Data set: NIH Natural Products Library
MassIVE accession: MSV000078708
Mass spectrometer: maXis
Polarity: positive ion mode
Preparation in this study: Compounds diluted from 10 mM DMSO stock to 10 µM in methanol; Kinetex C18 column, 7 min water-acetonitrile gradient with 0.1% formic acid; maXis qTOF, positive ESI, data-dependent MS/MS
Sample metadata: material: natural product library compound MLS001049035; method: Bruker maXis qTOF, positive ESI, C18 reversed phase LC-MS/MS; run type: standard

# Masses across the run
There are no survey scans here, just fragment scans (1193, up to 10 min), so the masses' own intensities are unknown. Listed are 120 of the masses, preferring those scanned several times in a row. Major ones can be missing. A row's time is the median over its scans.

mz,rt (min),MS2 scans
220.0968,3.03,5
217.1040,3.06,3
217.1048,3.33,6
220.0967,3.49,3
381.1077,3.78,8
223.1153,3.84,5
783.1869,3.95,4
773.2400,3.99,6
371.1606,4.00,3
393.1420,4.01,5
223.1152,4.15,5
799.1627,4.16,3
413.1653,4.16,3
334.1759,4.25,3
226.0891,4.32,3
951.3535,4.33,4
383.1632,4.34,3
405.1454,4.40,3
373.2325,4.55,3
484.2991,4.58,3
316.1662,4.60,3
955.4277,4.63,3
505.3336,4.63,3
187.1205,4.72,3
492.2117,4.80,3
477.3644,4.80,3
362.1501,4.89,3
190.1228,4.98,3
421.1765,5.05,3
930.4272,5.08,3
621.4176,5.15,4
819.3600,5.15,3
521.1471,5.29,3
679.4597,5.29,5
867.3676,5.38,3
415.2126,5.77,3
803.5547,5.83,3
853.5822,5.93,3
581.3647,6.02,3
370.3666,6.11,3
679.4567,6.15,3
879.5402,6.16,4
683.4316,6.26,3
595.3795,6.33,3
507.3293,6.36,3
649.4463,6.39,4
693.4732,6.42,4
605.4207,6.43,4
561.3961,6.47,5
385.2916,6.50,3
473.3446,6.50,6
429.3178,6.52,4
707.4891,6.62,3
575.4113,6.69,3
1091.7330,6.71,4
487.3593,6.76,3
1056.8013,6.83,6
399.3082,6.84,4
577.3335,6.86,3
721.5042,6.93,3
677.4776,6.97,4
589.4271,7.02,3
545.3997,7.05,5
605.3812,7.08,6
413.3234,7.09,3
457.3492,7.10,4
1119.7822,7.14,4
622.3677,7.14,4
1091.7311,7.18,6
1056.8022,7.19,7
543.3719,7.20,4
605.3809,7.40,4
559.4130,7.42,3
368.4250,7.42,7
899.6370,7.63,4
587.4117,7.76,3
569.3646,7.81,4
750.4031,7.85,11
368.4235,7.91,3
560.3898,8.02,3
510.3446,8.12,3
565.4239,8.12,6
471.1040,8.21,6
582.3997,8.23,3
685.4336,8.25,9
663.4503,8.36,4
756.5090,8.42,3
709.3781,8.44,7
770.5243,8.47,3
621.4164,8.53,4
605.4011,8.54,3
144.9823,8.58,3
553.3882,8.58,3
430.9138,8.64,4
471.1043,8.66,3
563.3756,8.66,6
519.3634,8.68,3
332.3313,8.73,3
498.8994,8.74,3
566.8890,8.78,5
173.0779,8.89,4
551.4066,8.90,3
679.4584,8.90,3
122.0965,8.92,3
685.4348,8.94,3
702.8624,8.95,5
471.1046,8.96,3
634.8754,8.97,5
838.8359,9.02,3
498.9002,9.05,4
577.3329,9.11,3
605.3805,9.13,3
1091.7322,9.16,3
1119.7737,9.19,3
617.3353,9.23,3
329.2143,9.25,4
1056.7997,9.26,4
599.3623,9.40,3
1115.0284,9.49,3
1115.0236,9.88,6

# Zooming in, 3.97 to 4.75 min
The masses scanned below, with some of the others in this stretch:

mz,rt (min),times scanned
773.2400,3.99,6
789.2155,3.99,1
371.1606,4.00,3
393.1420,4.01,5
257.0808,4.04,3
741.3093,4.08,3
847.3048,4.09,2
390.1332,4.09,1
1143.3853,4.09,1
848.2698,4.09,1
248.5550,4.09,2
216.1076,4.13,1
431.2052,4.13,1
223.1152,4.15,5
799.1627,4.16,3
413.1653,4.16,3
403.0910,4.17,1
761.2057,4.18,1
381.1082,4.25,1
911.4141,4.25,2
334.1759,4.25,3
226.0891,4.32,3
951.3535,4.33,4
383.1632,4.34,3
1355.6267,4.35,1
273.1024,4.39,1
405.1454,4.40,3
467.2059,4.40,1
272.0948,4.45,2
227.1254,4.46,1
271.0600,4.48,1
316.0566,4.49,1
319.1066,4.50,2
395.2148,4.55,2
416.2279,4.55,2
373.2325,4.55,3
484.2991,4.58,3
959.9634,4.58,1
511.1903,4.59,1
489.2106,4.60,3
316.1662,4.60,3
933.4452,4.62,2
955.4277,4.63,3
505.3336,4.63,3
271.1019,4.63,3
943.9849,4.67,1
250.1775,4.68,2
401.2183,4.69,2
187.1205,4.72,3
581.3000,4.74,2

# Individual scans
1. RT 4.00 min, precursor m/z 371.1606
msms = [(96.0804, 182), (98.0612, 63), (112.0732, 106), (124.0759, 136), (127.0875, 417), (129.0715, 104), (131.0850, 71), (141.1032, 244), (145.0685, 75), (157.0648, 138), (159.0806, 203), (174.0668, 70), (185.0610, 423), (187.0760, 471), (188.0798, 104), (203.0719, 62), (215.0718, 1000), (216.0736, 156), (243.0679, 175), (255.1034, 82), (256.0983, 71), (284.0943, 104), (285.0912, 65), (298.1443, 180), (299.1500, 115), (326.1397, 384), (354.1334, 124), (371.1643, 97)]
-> C20H22N2O5, [M+H]+, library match (level 2). SMILES NC(=O)C1CCN(C(=O)COc2ccc3c4c(c(=O)oc3c2)CCC4)CC1.
Assigned peaks: m/z 96.0804 C6H10N+; m/z 98.0612 C5H8NO+; m/z 124.0759 C7H10NO+; m/z 127.0875 C6H11N2O+; m/z 129.0715 C10H9+; m/z 131.0850 C10H11+; m/z 141.1032 C7H13N2O+; m/z 157.0648 C11H9O+; m/z 159.0806 C11H11O+; m/z 185.0610 C12H9O2+ (C8H14N2O3 lost); m/z 187.0760 C12H11O2+ (C8H12N2O3 lost); m/z 203.0719 C12H11O3+ (C8H12N2O2 lost); m/z 215.0718 C13H11O3+ (C7H12N2O2 lost); m/z 243.0679 C14H11O4+ (C6H12N2O lost); m/z 255.1034 C16H15O3+ (C4H8N2O2 lost); m/z 256.0983 C15H14NO3+ (C5H9NO2 lost); m/z 284.0943 C16H14NO4+ (C4H9NO lost); m/z 298.1443 C18H20NO3+ (C2H3NO2 lost); m/z 326.1397 C19H20NO4+ (CH3NO lost); m/z 354.1334 C20H20NO5+ (NH3 lost); m/z 371.1643 precursor

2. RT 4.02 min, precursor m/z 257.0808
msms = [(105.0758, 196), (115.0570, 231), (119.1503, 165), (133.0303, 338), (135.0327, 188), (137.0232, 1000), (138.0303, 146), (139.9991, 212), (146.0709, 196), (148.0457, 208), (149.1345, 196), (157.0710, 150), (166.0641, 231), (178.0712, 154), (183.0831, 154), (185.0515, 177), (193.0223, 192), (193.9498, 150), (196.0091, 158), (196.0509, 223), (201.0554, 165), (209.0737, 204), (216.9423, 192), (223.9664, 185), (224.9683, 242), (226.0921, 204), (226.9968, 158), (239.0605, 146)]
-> Ion formula probably C15H13O4+. Much of the strong signal is not assigned to this ion.

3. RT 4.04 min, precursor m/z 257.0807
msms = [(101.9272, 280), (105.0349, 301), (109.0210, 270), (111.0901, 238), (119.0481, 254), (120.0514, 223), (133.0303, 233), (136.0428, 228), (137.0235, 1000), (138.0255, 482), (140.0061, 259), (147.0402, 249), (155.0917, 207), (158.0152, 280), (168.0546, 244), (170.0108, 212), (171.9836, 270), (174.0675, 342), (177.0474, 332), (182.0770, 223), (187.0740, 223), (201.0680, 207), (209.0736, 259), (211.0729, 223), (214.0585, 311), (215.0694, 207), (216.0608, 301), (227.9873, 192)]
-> Ion formula probably C15H13O4+. Much of the strong signal is not assigned to this ion.

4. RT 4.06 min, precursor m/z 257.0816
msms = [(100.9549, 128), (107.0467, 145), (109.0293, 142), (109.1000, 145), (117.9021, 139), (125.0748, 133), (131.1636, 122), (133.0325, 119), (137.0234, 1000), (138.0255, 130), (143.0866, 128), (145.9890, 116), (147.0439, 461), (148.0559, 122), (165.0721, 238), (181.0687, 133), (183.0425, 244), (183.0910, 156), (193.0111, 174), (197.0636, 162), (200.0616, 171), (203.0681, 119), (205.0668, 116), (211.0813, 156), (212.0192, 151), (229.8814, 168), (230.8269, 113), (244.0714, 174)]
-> Ion formula probably C15H13O4+. Much of the strong signal is not assigned to this ion.

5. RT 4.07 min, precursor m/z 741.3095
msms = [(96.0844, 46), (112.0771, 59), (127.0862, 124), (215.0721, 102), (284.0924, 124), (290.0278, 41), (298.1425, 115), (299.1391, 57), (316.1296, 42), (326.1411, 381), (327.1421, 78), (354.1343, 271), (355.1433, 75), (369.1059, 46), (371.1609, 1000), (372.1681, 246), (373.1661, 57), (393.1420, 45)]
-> Elutes with scan 1, and the two masses fit one molecule, C20H22N2O5, as [M+H]+ there and [2M+H]+ here. [2M+H]+ of C20H22N2O5; a weak lead is NC(=O)C1CCN(C(=O)COc2ccc3c4c(c(=O)oc3c2)CCC4)CC1 or something close to it. Another ion of the same compound would help confirm this.
Assigned peaks: m/z 112.0771 C6H10NO+; m/z 127.0862 C6H11N2O+; m/z 215.0721 C13H11O3+; m/z 284.0924 C16H14NO4+; m/z 316.1296 C16H18N3O4+; m/z 326.1411 C19H20NO4+

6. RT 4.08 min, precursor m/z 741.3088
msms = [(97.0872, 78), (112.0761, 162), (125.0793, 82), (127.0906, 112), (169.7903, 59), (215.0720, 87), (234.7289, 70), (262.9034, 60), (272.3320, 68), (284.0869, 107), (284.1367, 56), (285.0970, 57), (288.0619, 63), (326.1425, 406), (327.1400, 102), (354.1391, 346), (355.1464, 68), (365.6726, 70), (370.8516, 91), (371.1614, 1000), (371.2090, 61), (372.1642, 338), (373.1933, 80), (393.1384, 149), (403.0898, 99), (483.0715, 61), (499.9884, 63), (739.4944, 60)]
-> Appears at about the same time as scan 1, and together they fit one molecule, C20H22N2O5, as [M+H]+ there and [2M+H]+ here. [2M+H]+ of C20H22N2O5; a weak lead is NC(=O)C1CCN(C(=O)COc2ccc3c4c(c(=O)oc3c2)CCC4)CC1 or something close to it. Another ion of the same compound would help confirm this.
Assigned peaks: m/z 112.0761 C6H10NO+; m/z 215.0720 C13H11O3+; m/z 284.0869 C11H14N3O6+; m/z 284.1367 C10H22NO8+; m/z 288.0619 C13H10N3O5+; m/z 354.1391 C13H24NO10+; m/z 483.0715 C27H15O9+

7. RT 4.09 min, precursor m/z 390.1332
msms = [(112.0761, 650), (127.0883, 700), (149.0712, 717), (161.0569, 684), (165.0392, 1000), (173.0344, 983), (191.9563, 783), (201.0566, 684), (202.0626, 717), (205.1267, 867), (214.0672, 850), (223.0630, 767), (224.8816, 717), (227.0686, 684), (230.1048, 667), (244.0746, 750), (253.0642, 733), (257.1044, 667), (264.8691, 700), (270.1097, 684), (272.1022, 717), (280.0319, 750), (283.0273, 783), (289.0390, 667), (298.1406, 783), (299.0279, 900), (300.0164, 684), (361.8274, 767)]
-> Ion formula probably C21H21NNaO5+. Another ion of the same compound would help confirm this.

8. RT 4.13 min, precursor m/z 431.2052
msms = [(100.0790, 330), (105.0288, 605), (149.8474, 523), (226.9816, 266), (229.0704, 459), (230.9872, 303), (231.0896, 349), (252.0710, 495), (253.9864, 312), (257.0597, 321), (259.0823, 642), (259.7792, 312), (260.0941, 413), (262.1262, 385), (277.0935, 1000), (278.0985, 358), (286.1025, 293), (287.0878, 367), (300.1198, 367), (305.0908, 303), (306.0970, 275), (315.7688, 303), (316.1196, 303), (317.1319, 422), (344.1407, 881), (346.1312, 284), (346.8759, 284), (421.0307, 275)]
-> Ion formula probably C23H28N4NaO3+. Another ion of the same compound would help confirm this.
Assigned peaks: m/z 105.0288 C2H5N2O3+; m/z 257.0597 C16H10NaO2+ (C7H18N4O lost); m/z 262.1262 C18H16NO+ (C5H12N3NaO2 lost); m/z 277.0935 C15H14N2NaO2+ (C8H14N2O lost); m/z 287.0878 C15H12N4NaO+ (C8H16O2 lost); m/z 317.1319 C20H17N2O2+

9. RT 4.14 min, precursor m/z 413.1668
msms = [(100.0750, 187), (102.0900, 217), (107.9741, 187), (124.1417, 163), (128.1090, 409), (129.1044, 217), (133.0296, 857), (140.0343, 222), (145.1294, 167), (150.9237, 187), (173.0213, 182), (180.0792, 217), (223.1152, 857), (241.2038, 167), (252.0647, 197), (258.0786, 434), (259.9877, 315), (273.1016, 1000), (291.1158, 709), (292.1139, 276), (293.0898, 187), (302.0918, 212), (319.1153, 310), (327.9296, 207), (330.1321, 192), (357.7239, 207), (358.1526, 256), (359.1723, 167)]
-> Low-mass fragments fit 129.1044 C6H13N2O+, 128.1090 C7H14NO+.

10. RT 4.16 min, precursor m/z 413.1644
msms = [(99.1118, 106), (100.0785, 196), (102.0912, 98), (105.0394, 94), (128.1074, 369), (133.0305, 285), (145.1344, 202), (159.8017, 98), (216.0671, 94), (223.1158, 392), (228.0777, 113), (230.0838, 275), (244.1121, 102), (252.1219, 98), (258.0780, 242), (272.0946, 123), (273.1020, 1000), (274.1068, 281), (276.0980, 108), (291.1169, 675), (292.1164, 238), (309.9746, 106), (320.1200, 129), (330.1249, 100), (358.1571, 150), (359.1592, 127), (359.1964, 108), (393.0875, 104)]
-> Tentative formulas, best first: C21H25N4O3S+, score 0.15.

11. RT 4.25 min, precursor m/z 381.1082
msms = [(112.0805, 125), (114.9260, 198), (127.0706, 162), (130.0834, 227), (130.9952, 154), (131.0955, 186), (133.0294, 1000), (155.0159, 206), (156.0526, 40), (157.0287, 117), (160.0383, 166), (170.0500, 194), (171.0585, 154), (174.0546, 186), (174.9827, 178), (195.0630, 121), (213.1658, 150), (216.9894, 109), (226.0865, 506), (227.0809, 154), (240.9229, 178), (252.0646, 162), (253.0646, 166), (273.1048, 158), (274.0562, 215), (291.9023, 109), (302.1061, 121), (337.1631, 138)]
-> [M+H]+ of C20H16N2O6; a weak lead is O=C1OC(N2C(=O)CCC2C(=O)Nc2ccc3c(c2)OCO3)c2ccccc21 or something close to it.
Possible structures for C20H16N2O6 [M+H]+ (probability): O=C1OC(N2C(=O)CCC2C(=O)Nc2ccc3c(c2)OCO3)c2ccccc21 43%; none of these 57%
Assigned peaks: m/z 133.0294 C8H5O2+; m/z 160.0383 C9H6NO2+; m/z 174.0546 C10H8NO2+; m/z 226.0865 C14H12NO2+ (C6H5NO4 lost); m/z 227.0809 C13H11N2O2+ (C7H6O4 lost); m/z 252.0646 C15H10NO3+ (C5H7NO3 lost); m/z 273.1048 C18H13N2O+ (C2H4O5 lost)

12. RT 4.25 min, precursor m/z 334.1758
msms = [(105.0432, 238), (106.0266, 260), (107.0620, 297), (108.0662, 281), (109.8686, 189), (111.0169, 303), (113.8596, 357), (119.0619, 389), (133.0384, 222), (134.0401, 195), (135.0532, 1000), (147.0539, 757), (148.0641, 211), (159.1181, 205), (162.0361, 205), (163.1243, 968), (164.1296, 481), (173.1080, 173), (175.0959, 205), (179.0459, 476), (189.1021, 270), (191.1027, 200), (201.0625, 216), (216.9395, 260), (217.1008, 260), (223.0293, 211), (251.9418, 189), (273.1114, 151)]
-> Ion formula probably C17H24N3O4+.
Possible structures for C17H23N3O4 [M+H]+ (probability): CC(C)C(NC(=O)N1c2ccccc2NC(=O)C1C(C)C)C(=O)O 29%; none of these 71%
Assigned peaks: m/z 107.0620 C6H7N2+; m/z 108.0662 C3H10NO3+; m/z 119.0619 C7H7N2+; m/z 133.0384 C7H5N2O+; m/z 159.1181 C12H15+ (C5H9N3O4 lost); m/z 163.1243 C10H15N2+ (C7H9NO4 lost); m/z 173.1080 C11H13N2+ (C6H11NO4 lost); m/z 175.0959 C8H15O4+ (C9H9N3 lost); m/z 179.0459 C8H7N2O3+ (C9H17NO lost); m/z 189.1021 C11H13N2O+ (C6H11NO3 lost); m/z 191.1027 C7H15N2O4+ (C10H9N lost); m/z 273.1114 C16H17O4+ (CH7N3 lost)

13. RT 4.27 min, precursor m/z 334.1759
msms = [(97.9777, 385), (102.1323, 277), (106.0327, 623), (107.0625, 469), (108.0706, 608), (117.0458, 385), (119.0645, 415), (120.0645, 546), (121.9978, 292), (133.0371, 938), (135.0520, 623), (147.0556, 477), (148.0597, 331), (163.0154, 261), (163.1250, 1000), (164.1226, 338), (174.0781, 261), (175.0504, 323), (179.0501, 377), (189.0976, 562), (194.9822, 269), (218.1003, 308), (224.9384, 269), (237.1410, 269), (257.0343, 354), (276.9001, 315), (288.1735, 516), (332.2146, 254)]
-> Ion formula probably C17H24N3O4+.
Possible structures for C17H23N3O4 [M+H]+ (probability): CC(C)C(NC(=O)N1c2ccccc2NC(=O)C1C(C)C)C(=O)O 13%; none of these 87%
Assigned peaks: m/z 107.0625 C6H7N2+; m/z 117.0458 C7H5N2+; m/z 120.0645 C4H10NO3+; m/z 121.9978 C4N3O2+; m/z 147.0556 C8H7N2O+ (C9H17NO3 lost); m/z 148.0597 C5H10NO4+ (C12H14N2 lost); m/z 163.1250 C10H15N2+ (C7H9NO4 lost); m/z 174.0781 C7H12NO4+ (C10H12N2 lost); m/z 175.0504 C9H7N2O2+ (C8H17NO2 lost); m/z 179.0501 C13H7O+; m/z 237.1410 C16H17N2+; m/z 288.1735 C16H22N3O2+ (CH2O2 lost)

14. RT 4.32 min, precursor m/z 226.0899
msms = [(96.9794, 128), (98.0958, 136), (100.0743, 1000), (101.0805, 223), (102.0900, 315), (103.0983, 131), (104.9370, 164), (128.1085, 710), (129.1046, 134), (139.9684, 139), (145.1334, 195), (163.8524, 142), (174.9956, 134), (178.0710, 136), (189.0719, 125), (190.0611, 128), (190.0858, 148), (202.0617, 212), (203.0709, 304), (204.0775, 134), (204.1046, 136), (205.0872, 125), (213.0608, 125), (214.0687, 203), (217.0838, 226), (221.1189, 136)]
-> Low-mass fragments fit 103.0983 C3H11N4+, 98.0958 C6H12N+. Tentative formulas, best first: C11H16NO2S+, score 0.14.

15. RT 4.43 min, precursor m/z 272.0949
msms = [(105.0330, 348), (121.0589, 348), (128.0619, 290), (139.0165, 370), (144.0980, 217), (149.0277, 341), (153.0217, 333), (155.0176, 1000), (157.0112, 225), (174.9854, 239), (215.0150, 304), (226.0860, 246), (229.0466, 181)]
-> Tentative formulas, best first: C12H18NO4S+, score 0.49.

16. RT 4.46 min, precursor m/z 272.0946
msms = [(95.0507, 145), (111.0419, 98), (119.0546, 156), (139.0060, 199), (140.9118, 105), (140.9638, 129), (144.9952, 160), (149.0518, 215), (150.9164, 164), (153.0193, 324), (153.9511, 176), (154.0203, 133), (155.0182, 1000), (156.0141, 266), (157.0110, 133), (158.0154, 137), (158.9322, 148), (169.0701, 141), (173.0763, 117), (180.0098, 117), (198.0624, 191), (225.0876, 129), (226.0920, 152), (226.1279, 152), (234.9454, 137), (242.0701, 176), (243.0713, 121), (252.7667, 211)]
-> Neutral losses: CH2O2 to 226.0920. Tentative formulas, best first: C12H18NO4S+, score 0.21.

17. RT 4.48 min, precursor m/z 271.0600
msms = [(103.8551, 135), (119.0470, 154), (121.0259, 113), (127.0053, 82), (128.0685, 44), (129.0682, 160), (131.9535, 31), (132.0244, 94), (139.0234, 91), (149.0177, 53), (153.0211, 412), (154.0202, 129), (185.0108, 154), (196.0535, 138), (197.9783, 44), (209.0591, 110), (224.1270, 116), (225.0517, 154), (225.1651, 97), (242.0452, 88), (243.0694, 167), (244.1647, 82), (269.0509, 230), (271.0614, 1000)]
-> Ion formula probably C15H11O5+. Much of the strong signal is not assigned to this ion.

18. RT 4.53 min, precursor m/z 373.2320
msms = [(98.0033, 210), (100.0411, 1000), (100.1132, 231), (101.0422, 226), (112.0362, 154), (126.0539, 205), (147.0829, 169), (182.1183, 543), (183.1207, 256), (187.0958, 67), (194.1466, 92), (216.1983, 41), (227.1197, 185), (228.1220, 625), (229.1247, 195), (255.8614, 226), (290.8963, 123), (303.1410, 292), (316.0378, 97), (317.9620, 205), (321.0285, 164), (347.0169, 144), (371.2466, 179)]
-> Low-mass fragments fit 100.1132 C6H14N+, 100.0411 C4H6NO2+.

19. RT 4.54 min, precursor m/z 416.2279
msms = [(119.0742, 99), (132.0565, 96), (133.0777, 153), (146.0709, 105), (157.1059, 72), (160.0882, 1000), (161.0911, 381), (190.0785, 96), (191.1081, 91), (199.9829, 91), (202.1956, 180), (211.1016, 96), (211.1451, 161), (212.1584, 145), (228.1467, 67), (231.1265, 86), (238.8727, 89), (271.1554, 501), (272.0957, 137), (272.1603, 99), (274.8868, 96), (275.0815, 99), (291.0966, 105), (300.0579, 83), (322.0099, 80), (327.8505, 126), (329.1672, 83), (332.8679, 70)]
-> C21H30N5O4+; most likely C21H29N5O4 as [M+H]+. No structure assigned.
Possible structures for C21H29N5O4 [M+H]+ (probability): CC(C)CC(NC(=O)N1CCn2c1nc1ccccc12)C(=O)NC(C(=O)O)C(C)C 29%; CCC(C)C(NC(=O)N1CCn2c1nc1ccccc12)C(=O)NC(C(=O)O)C(C)C 19%; CC(C)CC(NC(=O)C(NC(=O)N1CCn2c1nc1ccccc12)C(C)C)C(=O)O 10%; CC(C)C(NC(=O)CCCCCNC(=O)N1CCn2c1nc1ccccc12)C(=O)O 10%; CCC(C)C(NC(=O)C(NC(=O)N1CCn2c1nc1ccccc12)C(C)C)C(=O)O 4%; none of these 28%
Assigned peaks: m/z 132.0565 C7H6N3+; m/z 133.0777 C8H9N2+; m/z 146.0709 C8H8N3+; m/z 160.0882 C9H10N3+; m/z 191.1081 C12H15O2+; m/z 211.1451 C11H19N2O2+; m/z 228.1467 C9H18N5O2+ (C12H12O2 lost); m/z 231.1265 C12H15N4O+ (C9H15NO3 lost); m/z 271.1554 C15H19N4O+ (C6H11NO3 lost); m/z 275.0815 C12H11N4O4+ (C9H19N lost)

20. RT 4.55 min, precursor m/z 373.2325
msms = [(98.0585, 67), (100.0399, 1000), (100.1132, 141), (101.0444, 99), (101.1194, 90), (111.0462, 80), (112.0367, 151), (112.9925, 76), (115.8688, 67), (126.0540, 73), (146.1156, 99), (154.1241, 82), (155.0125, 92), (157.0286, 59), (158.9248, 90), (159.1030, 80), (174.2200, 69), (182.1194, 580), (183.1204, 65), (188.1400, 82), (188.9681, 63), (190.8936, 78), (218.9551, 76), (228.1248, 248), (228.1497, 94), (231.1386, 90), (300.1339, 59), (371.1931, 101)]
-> Low-mass fragments fit 111.0462 C6H7O2+, 100.1132 C6H14N+.

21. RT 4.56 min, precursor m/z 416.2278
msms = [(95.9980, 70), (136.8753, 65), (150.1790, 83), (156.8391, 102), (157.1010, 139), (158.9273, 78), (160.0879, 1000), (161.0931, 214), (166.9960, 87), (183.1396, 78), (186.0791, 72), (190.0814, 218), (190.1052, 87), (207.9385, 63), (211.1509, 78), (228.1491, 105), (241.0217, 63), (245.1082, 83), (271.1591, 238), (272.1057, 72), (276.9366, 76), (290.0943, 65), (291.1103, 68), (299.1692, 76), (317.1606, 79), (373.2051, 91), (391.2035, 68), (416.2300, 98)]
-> C21H30N5O4+; most likely C21H29N5O4 as [M+H]+. No structure assigned.
Possible structures for C21H29N5O4 [M+H]+ (probability): CC(C)CC(NC(=O)N1CCn2c1nc1ccccc12)C(=O)NC(C(=O)O)C(C)C 20%; CCC(C)C(NC(=O)N1CCn2c1nc1ccccc12)C(=O)NC(C(=O)O)C(C)C 17%; CC(C)CC(NC(=O)C(NC(=O)N1CCn2c1nc1ccccc12)C(C)C)C(=O)O 9%; CCC(C)C(NC(=O)C(NC(=O)N1CCn2c1nc1ccccc12)C(C)C)C(=O)O 5%; CC(C)C(NC(=O)CCCCCNC(=O)N1CCn2c1nc1ccccc12)C(=O)O 5%; none of these 44%
Assigned peaks: m/z 157.1010 C12H13+; m/z 160.0879 C9H10N3+; m/z 183.1396 C11H19O2+; m/z 186.0791 C9H8N5+; m/z 190.0814 C6H12N3O4+; m/z 211.1509 C16H19+; m/z 228.1491 C14H18N3+ (C7H12N2O4 lost); m/z 271.1591 C15H19N4O+ (C6H11NO3 lost); m/z 299.1692 C13H23N4O4+ (C8H7N lost); m/z 317.1606 C16H21N4O3+ (C5H9NO lost); m/z 416.2300 precursor

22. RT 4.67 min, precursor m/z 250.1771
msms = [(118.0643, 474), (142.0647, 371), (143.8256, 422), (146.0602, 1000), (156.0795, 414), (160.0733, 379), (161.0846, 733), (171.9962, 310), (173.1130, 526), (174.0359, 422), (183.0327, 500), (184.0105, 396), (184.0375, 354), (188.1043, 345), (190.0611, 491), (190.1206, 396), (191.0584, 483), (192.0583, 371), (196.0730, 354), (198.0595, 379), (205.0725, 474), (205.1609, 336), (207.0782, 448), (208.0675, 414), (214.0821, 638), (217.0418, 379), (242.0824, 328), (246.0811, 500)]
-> Ion formula probably C13H25NNaO2+. Another ion of the same compound would help confirm this. Much of the strong signal is not assigned to this ion.

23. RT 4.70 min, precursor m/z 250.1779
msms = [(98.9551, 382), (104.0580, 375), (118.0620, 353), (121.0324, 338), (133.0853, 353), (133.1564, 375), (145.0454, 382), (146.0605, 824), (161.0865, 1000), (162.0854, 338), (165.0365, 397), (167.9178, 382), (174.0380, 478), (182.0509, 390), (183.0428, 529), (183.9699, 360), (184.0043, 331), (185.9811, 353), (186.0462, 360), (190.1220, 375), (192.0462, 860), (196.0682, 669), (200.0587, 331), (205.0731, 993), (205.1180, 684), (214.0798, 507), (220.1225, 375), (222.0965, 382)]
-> Ion formula probably C13H25NNaO2+. Another ion of the same compound would help confirm this. Much of the strong signal is not assigned to this ion.

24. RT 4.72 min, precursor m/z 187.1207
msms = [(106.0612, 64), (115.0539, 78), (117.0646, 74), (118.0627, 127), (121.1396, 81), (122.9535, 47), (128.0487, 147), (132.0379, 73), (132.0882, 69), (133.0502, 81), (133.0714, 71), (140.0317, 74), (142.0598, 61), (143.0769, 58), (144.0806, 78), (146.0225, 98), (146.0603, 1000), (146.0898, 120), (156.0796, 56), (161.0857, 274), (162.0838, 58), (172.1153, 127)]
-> Neutral losses: C3H9N to 128.0487.

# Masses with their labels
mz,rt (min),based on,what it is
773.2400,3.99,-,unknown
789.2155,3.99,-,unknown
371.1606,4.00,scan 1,"putatively NC(=O)C1CCN(C(=O)COc2ccc3c4c(c(=O)oc3c2)CCC4)CC1, C20H22N2O5 [M+H]+"
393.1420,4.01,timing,probably [M+Na]+ of the molecule that gives 371.1606 (C20H22N2O5)
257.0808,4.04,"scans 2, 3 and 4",tentatively C15H13O4+ (the spectrum may be mixed)
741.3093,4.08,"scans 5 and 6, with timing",probably [2M+H]+ of the molecule that gives 371.1606 (C20H22N2O5)
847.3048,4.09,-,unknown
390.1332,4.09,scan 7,tentatively C21H21NNaO5+
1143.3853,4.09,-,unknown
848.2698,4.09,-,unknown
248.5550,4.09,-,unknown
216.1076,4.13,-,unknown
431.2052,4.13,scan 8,tentatively C23H28N4NaO3+
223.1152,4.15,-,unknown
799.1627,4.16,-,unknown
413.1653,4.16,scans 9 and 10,unknown
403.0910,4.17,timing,probably [M+Na]+ of the molecule that gives 381.1082 (C20H16N2O6)
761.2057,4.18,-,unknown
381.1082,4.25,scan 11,"tentatively O=C1OC(N2C(=O)CCC2C(=O)Nc2ccc3c(c2)OCO3)c2ccccc21 or an isomer, C20H16N2O6 [M+H]+"
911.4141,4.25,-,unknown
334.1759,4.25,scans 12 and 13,tentatively C17H24N3O4+
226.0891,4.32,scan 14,unknown
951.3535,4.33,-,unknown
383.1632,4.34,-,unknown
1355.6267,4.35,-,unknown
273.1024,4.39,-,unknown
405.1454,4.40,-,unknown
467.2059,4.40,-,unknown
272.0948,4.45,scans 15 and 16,unknown
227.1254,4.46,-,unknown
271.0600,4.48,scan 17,tentatively C15H11O5+ (the spectrum may be mixed)
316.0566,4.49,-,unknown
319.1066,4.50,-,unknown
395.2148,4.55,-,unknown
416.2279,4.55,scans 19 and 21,probably C21H29N5O4 [M+H]+
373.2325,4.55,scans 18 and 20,unknown
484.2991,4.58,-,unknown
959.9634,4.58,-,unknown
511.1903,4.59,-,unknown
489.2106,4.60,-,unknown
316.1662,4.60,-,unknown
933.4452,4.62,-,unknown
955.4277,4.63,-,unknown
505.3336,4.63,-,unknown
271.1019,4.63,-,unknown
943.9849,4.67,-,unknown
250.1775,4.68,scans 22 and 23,tentatively C13H25NNaO2+ (the spectrum may be mixed)
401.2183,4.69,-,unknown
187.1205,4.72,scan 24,unknown
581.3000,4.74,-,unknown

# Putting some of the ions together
- At 4.00 min, 3 masses probably come from one molecule, putatively NC(=O)C1CCN(C(=O)COc2ccc3c4c(c(=O)oc3c2)CCC4)CC1 (C20H22N2O5): 371.1606 [M+H]+, 393.1420 [M+Na]+ and 741.3093 [2M+H]+.
- At 4.25 min, 2 masses probably come from one molecule, tentatively O=C1OC(N2C(=O)CCC2C(=O)Nc2ccc3c(c2)OCO3)c2ccccc21 or an isomer (C20H16N2O6): 381.1082 [M+H]+ and 403.0910 [M+Na]+.